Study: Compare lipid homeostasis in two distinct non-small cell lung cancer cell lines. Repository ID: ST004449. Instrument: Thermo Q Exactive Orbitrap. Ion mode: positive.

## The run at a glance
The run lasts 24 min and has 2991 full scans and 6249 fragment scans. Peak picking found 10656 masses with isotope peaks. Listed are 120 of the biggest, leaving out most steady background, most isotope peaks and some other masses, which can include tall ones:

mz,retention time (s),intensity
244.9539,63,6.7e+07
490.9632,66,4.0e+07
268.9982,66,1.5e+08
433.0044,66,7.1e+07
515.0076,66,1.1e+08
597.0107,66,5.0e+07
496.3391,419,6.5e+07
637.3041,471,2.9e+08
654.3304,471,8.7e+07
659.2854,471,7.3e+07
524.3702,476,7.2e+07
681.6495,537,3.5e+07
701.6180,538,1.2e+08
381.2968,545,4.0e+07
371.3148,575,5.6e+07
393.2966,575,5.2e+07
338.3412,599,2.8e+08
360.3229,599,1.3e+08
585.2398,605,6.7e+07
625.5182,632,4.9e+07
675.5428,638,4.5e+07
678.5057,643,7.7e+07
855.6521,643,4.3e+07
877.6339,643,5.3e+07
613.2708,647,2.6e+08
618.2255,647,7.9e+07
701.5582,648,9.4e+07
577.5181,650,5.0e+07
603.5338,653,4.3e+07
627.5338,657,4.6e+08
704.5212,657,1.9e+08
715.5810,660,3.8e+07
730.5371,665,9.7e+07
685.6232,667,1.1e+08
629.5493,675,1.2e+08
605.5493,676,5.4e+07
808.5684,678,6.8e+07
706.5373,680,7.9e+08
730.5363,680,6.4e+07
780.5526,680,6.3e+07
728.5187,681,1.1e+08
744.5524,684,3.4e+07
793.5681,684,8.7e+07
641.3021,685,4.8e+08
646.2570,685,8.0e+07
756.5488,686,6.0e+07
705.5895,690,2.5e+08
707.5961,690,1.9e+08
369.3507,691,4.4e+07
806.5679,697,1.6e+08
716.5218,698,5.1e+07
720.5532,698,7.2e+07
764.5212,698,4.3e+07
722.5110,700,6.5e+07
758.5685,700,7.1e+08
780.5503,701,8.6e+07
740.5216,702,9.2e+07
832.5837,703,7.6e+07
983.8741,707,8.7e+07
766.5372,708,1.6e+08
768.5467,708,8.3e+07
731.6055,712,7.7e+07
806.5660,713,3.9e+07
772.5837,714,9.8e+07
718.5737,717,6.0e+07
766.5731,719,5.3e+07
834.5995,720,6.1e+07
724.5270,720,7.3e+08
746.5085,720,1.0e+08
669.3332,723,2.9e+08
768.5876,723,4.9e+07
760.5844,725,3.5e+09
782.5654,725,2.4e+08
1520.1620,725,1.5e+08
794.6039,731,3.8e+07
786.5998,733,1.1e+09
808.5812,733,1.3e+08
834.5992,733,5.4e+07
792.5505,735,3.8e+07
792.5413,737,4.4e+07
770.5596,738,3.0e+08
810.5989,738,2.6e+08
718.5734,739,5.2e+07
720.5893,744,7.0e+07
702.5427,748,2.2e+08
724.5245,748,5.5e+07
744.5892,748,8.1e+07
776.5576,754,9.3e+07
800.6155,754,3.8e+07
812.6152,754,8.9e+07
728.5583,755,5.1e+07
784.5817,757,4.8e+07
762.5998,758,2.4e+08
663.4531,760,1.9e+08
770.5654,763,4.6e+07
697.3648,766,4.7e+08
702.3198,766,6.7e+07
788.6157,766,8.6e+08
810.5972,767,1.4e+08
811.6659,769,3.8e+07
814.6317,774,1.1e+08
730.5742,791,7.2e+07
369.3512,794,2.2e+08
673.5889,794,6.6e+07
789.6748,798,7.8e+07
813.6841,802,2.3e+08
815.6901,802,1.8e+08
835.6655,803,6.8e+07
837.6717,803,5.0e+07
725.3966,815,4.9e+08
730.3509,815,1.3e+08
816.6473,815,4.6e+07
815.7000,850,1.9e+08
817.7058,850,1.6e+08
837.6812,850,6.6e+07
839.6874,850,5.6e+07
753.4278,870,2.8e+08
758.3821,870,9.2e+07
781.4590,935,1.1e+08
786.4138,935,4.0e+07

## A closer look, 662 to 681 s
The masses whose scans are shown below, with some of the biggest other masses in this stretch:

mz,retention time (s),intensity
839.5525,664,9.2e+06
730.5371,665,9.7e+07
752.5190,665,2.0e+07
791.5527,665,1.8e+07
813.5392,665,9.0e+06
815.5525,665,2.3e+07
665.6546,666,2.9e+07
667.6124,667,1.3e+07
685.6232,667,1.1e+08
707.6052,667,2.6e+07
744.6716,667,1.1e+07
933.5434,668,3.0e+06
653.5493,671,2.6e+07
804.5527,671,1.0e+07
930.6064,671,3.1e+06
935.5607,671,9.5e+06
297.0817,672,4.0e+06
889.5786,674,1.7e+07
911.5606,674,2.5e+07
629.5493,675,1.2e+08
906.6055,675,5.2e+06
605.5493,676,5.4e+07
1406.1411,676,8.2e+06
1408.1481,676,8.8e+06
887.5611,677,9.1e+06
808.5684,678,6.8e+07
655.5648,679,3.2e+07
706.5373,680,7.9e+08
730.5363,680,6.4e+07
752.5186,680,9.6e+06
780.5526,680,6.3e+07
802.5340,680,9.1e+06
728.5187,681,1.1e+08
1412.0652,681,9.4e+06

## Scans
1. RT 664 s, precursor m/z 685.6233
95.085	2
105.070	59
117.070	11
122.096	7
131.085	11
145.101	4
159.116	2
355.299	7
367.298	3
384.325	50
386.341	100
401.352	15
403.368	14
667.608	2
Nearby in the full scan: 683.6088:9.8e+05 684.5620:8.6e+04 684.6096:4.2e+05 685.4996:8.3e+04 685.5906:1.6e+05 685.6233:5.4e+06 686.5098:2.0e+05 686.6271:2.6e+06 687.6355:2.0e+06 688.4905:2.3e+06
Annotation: Tentative composition C44H81N2O3+. (p = 0.67).
Candidates for C44H80N2O3 [M+H]+, with the chance of each:
- CCCCCCCCCCCCCCCCCC(=O)NCc1cccc(CNC(=O)CCCCCCCCCCC(O)CCCCCC)c1, p=15%
- CCCCCCCCCCCCCCCCCC(=O)NCc1ccc(CNC(=O)CCCCCCCCCCC(O)CCCCCC)cc1 (in silico), p=4%
- none of these, p=81%
Annotated peaks:
- 403.368 C26H47N2O+
- 401.352 C26H45N2O+
- 386.341 C26H44NO+
- 384.325 C26H42NO+
- 355.299 C25H39O+
- 145.101 C11H13+
- 131.085 C10H11+
- 122.096 C8H12N+
- 117.070 C9H9+
- 105.070 C8H9+

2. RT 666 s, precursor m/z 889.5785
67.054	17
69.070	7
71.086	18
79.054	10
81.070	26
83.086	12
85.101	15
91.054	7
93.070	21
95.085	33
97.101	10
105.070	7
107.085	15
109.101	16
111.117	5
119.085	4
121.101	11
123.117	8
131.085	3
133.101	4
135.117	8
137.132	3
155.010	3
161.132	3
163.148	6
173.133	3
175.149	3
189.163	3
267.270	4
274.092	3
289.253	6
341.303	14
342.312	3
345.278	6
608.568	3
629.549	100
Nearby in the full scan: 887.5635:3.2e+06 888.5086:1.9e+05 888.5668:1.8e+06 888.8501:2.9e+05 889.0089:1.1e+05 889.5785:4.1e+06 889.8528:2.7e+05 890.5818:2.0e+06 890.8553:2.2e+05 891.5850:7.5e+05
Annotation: C47H86O13P+; most likely C47H85O13P as [M+H]+. No structure assigned. (p = 0.96).
Annotated peaks:
- 629.549 C41H73O4+
- 345.278 C23H37O2+
- 289.253 C20H33O+
- 163.148 C12H19+
- 135.117 C10H15+
- 133.101 C10H13+
- 123.117 C9H15+
- 121.101 C9H13+
- 119.085 C9H11+
- 111.117 C8H15+
- 109.101 C8H13+
- 107.085 C8H11+
- 105.070 C8H9+
- 97.101 C7H13+
- 95.085 C7H11+
- 93.070 C7H9+
- 91.054 C7H7+
- 85.101 C6H13+
- 83.086 C6H11+
- 81.070 C6H9+
- 79.054 C6H7+
- 71.086 C5H11+
- 69.070 C5H9+
- 67.054 C5H7+

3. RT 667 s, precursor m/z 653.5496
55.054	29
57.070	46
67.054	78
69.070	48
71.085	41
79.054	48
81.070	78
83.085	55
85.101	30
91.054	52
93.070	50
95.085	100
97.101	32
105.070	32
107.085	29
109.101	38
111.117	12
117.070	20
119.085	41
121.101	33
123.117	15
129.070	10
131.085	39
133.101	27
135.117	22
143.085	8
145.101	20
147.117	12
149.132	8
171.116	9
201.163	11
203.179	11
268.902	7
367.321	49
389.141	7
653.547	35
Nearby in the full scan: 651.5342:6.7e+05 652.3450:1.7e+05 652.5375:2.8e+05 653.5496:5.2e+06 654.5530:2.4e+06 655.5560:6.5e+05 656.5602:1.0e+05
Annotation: Composition C43H73O4+; not identified further. (p = 0.91). Likely class: Glycerolipids.
Annotated peaks:
- 653.547 C43H73O4+ precursor
- 367.321 C23H43O3+
- 203.179 C15H23+
- 201.163 C15H21+
- 171.116 C13H15+
- 149.132 C11H17+
- 147.117 C11H15+
- 145.101 C11H13+
- 143.085 C11H11+
- 135.117 C10H15+
- 133.101 C10H13+
- 131.085 C10H11+
- 129.070 C10H9+
- 123.117 C9H15+
- 121.101 C9H13+
- 119.085 C9H11+
- 117.070 C9H9+
- 111.117 C8H15+
- 109.101 C8H13+
- 107.085 C8H11+
- 105.070 C8H9+
- 97.101 C7H13+
- 95.085 C7H11+
- 93.070 C7H9+
- 91.054 C7H7+
- 85.101 C6H13+
- 83.085 C6H11+
- 81.070 C6H9+
- 79.054 C6H7+
- 71.085 C5H11+
- 69.070 C5H9+
- 67.054 C5H7+
- 57.070 C4H9+
- 55.054 C4H7+

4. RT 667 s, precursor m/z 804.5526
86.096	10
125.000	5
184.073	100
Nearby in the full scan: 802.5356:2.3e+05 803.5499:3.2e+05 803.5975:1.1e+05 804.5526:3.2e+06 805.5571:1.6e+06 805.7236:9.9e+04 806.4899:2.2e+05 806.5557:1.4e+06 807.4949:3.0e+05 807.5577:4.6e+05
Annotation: PC 38:7, C46H78NO8P, [M+H]+; phosphatidylcholine by its class-specific fragments.
Annotated peaks:
- 184.073 C5H15NO4P+
- 125.000 C2H6O4P+
- 86.096 C5H12N+

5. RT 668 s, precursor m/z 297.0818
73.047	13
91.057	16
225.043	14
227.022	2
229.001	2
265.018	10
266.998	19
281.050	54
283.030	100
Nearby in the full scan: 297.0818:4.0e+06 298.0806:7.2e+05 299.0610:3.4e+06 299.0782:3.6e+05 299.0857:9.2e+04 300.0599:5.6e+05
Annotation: Likely iron adduct ion: FeC10H25O4S+. (p = 0.68)

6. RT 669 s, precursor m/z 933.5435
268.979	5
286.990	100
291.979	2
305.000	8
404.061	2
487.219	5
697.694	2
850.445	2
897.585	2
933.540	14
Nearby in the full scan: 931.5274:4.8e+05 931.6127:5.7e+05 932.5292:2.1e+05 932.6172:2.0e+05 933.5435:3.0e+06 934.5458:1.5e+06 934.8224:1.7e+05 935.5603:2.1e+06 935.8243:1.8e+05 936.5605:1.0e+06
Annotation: Probably PI 40:6, C49H83O13P, as [M+Na]+. This scan alone may not settle the call. (p = 0.87)

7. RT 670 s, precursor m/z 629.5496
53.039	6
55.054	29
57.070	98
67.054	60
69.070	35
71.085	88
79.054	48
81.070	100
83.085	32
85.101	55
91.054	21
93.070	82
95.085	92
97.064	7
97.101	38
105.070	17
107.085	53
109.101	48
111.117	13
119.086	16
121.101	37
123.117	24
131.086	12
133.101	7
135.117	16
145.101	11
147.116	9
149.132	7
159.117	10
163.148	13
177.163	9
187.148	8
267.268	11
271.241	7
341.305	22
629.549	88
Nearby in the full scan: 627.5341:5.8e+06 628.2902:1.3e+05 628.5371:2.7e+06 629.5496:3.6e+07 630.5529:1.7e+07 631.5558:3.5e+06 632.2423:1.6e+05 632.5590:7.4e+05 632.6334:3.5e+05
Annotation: Tentative composition C41H73O4+. (p = 0.74).
Annotated peaks:
- 629.549 C41H73O4+ precursor
- 341.305 C21H41O3+
- 271.241 C20H31+
- 267.268 C18H35O+
- 187.148 C14H19+
- 177.163 C13H21+
- 163.148 C12H19+
- 159.117 C12H15+
- 149.132 C11H17+
- 147.116 C11H15+
- 145.101 C11H13+
- 135.117 C10H15+
- 133.101 C10H13+
- 131.086 C10H11+
- 123.117 C9H15+
- 121.101 C9H13+
- 119.086 C9H11+
- 111.117 C8H15+
- 109.101 C8H13+
- 107.085 C8H11+
- 105.070 C8H9+
- 97.101 C7H13+
- 97.064 C6H9O+
- 95.085 C7H11+
- 93.070 C7H9+
- 91.054 C7H7+
- 85.101 C6H13+
- 83.085 C6H11+
- 81.070 C6H9+
- 79.054 C6H7+
- 71.085 C5H11+
- 69.070 C5H9+
- 67.054 C5H7+
- 57.070 C4H9+
- 55.054 C4H7+
- 53.039 C4H5+

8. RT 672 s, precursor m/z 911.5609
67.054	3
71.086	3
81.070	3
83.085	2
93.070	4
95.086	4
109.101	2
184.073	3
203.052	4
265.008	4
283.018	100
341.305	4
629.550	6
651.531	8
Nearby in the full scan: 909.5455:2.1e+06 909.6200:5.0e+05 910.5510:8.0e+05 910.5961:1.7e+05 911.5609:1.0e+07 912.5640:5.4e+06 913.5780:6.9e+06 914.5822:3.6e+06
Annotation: Elutes with scan 2, and the two masses fit one molecule, C47H85O13P, as [M+H]+ there and [M+Na]+ here. Lipid PI 38:3 (C47H85O13P, [M+Na]+); chains and positions are not fixed. (p = 0.93).
Annotated peaks:
- 629.550 C41H73O4+
- 341.305 C21H41O3+
- 283.018 C6H13NaO9P+
- 265.008 C6H11NaO8P+
- 203.052 C6H12NaO6+

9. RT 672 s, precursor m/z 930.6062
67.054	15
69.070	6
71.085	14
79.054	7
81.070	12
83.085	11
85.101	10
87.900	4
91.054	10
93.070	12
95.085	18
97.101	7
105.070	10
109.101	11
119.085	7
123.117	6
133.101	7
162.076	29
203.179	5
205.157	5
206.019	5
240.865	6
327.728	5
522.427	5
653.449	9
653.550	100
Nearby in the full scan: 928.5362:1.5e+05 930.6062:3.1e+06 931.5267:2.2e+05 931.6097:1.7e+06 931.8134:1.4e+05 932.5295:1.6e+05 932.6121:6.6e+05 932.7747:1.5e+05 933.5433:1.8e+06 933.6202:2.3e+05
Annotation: Composition C49H89NO13P+; not identified further. This ion alone may not settle the call. (p = 0.93).
Annotated peaks:
- 653.550 C43H73O4+
- 522.427 C28H61NO5P+
- 205.157 C14H21O+
- 203.179 C15H23+
- 162.076 C6H12NO4+
- 133.101 C10H13+
- 123.117 C9H15+
- 119.085 C9H11+
- 109.101 C8H13+
- 105.070 C8H9+
- 97.101 C7H13+
- 95.085 C7H11+
- 93.070 C7H9+
- 91.054 C7H7+
- 85.101 C6H13+
- 83.085 C6H11+
- 81.070 C6H9+
- 79.054 C6H7+
- 71.085 C5H11+
- 69.070 C5H9+
- 67.054 C5H7+

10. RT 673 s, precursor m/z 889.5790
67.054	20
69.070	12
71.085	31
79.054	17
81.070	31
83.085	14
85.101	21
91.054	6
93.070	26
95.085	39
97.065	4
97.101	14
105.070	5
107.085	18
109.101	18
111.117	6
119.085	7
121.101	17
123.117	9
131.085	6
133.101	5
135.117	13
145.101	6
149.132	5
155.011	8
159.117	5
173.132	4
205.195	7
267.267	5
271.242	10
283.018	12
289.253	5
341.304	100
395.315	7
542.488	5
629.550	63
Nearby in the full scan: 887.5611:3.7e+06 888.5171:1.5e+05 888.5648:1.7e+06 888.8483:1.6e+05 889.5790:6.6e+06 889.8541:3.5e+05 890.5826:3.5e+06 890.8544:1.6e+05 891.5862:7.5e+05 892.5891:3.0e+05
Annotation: Elutes with scan 8, and the two masses fit one molecule, C47H85O13P, as [M+Na]+ there and [M+H]+ here. Tentatively the lipid PI 38:3 (C47H85O13P, [M+H]+). (p = 0.50).
Annotated peaks:
- 629.550 C41H73O4+
- 395.315 C24H43O4+
- 341.304 C21H41O3+
- 289.253 C20H33O+
- 271.242 C20H31+
- 267.267 C18H35O+
- 205.195 C15H25+
- 159.117 C12H15+
- 155.011 C3H8O5P+
- 149.132 C11H17+
- 145.101 C11H13+
- 135.117 C10H15+
- 133.101 C10H13+
- 131.085 C10H11+
- 123.117 C9H15+
- 121.101 C9H13+
- 119.085 C9H11+
- 111.117 C8H15+
- 109.101 C8H13+
- 107.085 C8H11+
- 105.070 C8H9+
- 97.101 C7H13+
- 97.065 C6H9O+
- 95.085 C7H11+
- 93.070 C7H9+
- 91.054 C7H7+
- 85.101 C6H13+
- 83.085 C6H11+
- 81.070 C6H9+
- 79.054 C6H7+
- 71.085 C5H11+
- 69.070 C5H9+
- 67.054 C5H7+

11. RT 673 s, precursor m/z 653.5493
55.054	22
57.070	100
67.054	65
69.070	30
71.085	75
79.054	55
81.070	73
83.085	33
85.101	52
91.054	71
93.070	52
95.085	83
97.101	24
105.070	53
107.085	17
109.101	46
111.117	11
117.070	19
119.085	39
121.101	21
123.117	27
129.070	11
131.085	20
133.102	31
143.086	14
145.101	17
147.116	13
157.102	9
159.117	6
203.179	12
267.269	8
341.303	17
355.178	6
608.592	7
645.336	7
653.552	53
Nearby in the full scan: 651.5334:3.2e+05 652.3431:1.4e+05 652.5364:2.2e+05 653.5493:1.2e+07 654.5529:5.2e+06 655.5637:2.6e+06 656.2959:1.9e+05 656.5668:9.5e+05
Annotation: Composition C43H73O4+; not identified further. (p = 0.91).
Annotated peaks:
- 653.552 C43H73O4+ precursor
- 203.179 C15H23+
- 159.117 C12H15+
- 157.102 C12H13+
- 147.116 C11H15+
- 145.101 C11H13+
- 143.086 C11H11+
- 133.102 C10H13+
- 131.085 C10H11+
- 129.070 C10H9+
- 123.117 C9H15+
- 121.101 C9H13+
- 119.085 C9H11+
- 117.070 C9H9+
- 111.117 C8H15+
- 109.101 C8H13+
- 107.085 C8H11+
- 105.070 C8H9+
- 97.101 C7H13+
- 95.085 C7H11+
- 93.070 C7H9+
- 91.054 C7H7+
- 85.101 C6H13+
- 83.085 C6H11+
- 81.070 C6H9+
- 79.054 C6H7+
- 71.085 C5H11+
- 69.070 C5H9+
- 67.054 C5H7+
- 57.070 C4H9+
- 55.054 C4H7+

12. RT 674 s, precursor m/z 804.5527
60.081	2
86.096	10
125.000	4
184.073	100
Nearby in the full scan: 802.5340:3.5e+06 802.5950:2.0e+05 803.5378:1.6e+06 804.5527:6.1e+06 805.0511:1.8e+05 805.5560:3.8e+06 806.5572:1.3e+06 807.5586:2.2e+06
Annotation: C46H79NO8P+; most likely C46H78NO8P as [M+H]+. No structure assigned. (p = 0.99).
Annotated peaks:
- 184.073 C5H15NO4P+
- 86.096 C5H12N+

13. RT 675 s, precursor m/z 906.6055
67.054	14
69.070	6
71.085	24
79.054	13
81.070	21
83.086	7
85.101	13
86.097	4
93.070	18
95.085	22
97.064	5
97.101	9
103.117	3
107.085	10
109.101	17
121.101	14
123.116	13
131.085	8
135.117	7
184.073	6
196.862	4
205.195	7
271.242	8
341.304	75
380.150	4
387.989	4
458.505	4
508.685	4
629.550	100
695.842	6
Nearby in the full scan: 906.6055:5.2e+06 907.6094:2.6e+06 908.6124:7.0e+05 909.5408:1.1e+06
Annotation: Appears at about the same time as scan 8, and together they fit one molecule, C47H85O13P, as [M+Na]+ there and [M+NH4]+ here. Level 3: PI 38:3 | C47H85O13P | [M+NH4]+.
Annotated peaks:
- 629.550 C41H73O4+
- 341.304 C21H41O3+
- 271.242 C20H31+
- 205.195 C15H25+
- 135.117 C10H15+
- 131.085 C10H11+
- 123.116 C9H15+
- 121.101 C9H13+
- 109.101 C8H13+
- 107.085 C8H11+
- 97.101 C7H13+
- 97.064 C6H9O+
- 95.085 C7H11+
- 93.070 C7H9+
- 85.101 C6H13+
- 83.086 C6H11+
- 81.070 C6H9+
- 79.054 C6H7+
- 71.085 C5H11+
- 69.070 C5H9+
- 67.054 C5H7+

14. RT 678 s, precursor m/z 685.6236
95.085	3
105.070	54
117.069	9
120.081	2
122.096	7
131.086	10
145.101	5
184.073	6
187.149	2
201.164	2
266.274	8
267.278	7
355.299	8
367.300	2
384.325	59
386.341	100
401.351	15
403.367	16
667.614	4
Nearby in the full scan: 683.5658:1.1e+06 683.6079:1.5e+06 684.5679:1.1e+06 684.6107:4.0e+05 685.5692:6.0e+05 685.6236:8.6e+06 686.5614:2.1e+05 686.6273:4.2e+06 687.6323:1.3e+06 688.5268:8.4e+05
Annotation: Tentative composition C44H81N2O3+. (p = 0.67).
Candidates for C44H80N2O3 [M+H]+, with the chance of each:
- CCCCCCCCCCCCCCCCCC(=O)NCc1cccc(CNC(=O)CCCCCCCCCCC(O)CCCCCC)c1, p=15%
- CCCCCCCCCCCCCCCCCC(=O)NCc1ccc(CNC(=O)CCCCCCCCCCC(O)CCCCCC)cc1 (in silico), p=4%
- none of these, p=81%
Annotated peaks:
- 403.367 C26H47N2O+
- 401.351 C26H45N2O+
- 386.341 C26H44NO+
- 384.325 C26H42NO+
- 355.299 C25H39O+
- 267.278 C17H35N2+
- 145.101 C11H13+
- 131.086 C10H11+
- 122.096 C8H12N+
- 117.069 C9H9+
- 105.070 C8H9+

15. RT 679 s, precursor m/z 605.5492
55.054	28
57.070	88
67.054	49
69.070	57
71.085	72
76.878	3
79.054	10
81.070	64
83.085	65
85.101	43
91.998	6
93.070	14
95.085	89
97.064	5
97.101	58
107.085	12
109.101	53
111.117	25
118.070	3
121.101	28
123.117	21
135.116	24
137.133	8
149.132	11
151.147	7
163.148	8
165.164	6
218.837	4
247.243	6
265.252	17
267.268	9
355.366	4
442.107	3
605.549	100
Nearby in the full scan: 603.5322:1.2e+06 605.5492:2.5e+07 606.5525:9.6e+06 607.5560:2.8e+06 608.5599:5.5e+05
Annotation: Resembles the [M+H-H2O]+ spectrum of DG 34:1 (m/z 577.5190); the precursor differs by +C2H4. That gives C39H73O4+. Most simply C2H4 more (chain two carbons longer, or two methyls), position undetermined. The formula is firmer than the structure.
Annotated peaks:
- 605.549 C39H73O4+ precursor
- 267.268 C18H35O+
- 265.252 C18H33O+
- 165.164 C12H21+
- 163.148 C12H19+
- 151.147 C11H19+
- 149.132 C11H17+
- 137.133 C10H17+
- 135.116 C10H15+
- 123.117 C9H15+
- 121.101 C9H13+
- 111.117 C8H15+
- 109.101 C8H13+
- 107.085 C8H11+
- 97.101 C7H13+
- 95.085 C7H11+
- 93.070 C7H9+
- 85.101 C6H13+
- 83.085 C6H11+
- 81.070 C6H9+
- 79.054 C6H7+
- 71.085 C5H11+
- 69.070 C5H9+
- 67.054 C5H7+
- 57.070 C4H9+
- 55.054 C4H7+

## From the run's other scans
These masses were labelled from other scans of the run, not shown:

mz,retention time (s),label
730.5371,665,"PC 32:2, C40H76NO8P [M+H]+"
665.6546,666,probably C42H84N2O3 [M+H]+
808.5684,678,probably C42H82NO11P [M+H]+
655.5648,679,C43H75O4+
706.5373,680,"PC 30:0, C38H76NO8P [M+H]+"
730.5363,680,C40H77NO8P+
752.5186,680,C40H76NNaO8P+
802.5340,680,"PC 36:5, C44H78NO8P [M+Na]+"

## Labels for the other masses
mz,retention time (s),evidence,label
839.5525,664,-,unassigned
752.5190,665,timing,probably [M+Na]+ of the molecule that gives 730.5371 (PC 32:2)
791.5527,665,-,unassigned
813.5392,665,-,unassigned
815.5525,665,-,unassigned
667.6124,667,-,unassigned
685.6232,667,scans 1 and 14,tentatively C44H81N2O3+
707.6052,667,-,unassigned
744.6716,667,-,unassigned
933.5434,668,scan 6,"likely PI 40:6, C49H83O13P [M+Na]+"
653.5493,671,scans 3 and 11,C43H73O4+
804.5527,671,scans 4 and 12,"PC 38:7, C46H78NO8P [M+H]+"
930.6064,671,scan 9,probably C49H89NO13P+
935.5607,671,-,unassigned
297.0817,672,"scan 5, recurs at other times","probably an iron adduct ion (perhaps background, or a peak's tail)"
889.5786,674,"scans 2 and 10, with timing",probably [M+H]+ of the molecule that gives 911.5606 (PI 38:3)
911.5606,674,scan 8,"PI 38:3, C47H85O13P [M+Na]+"
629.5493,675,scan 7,tentatively C41H73O4+
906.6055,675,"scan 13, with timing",probably [M+NH4]+ of the molecule that gives 911.5606 (PI 38:3)
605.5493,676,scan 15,C39H73O4+
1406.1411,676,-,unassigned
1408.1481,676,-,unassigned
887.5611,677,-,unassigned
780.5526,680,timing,probably [M+H]+ of the molecule that gives 802.5340 (PC 36:5)
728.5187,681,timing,probably [M+Na]+ of the molecule that gives 706.5373 (PC 30:0)
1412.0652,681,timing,probably [2M+H]+ of the molecule that gives 706.5373 (PC 30:0)

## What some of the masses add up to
- At 665 s, 2 masses probably come from one molecule, PC 32:2 (C40H76NO8P): 730.5371 [M+H]+ and 752.5190 [M+Na]+.
- At 674 s, 3 masses probably come from one molecule, PI 38:3 (C47H85O13P): 911.5606 [M+Na]+, 889.5786 [M+H]+ and 906.6055 [M+NH4]+.
- At 680 s, 3 masses probably come from one molecule, PC 30:0 (C38H76NO8P): 706.5373 [M+H]+, 728.5187 [M+Na]+ and 1412.0652 [2M+H]+.
- At 680 s, 2 masses probably come from one molecule, PC 36:5 (C44H78NO8P): 802.5340 [M+Na]+ and 780.5526 [M+H]+.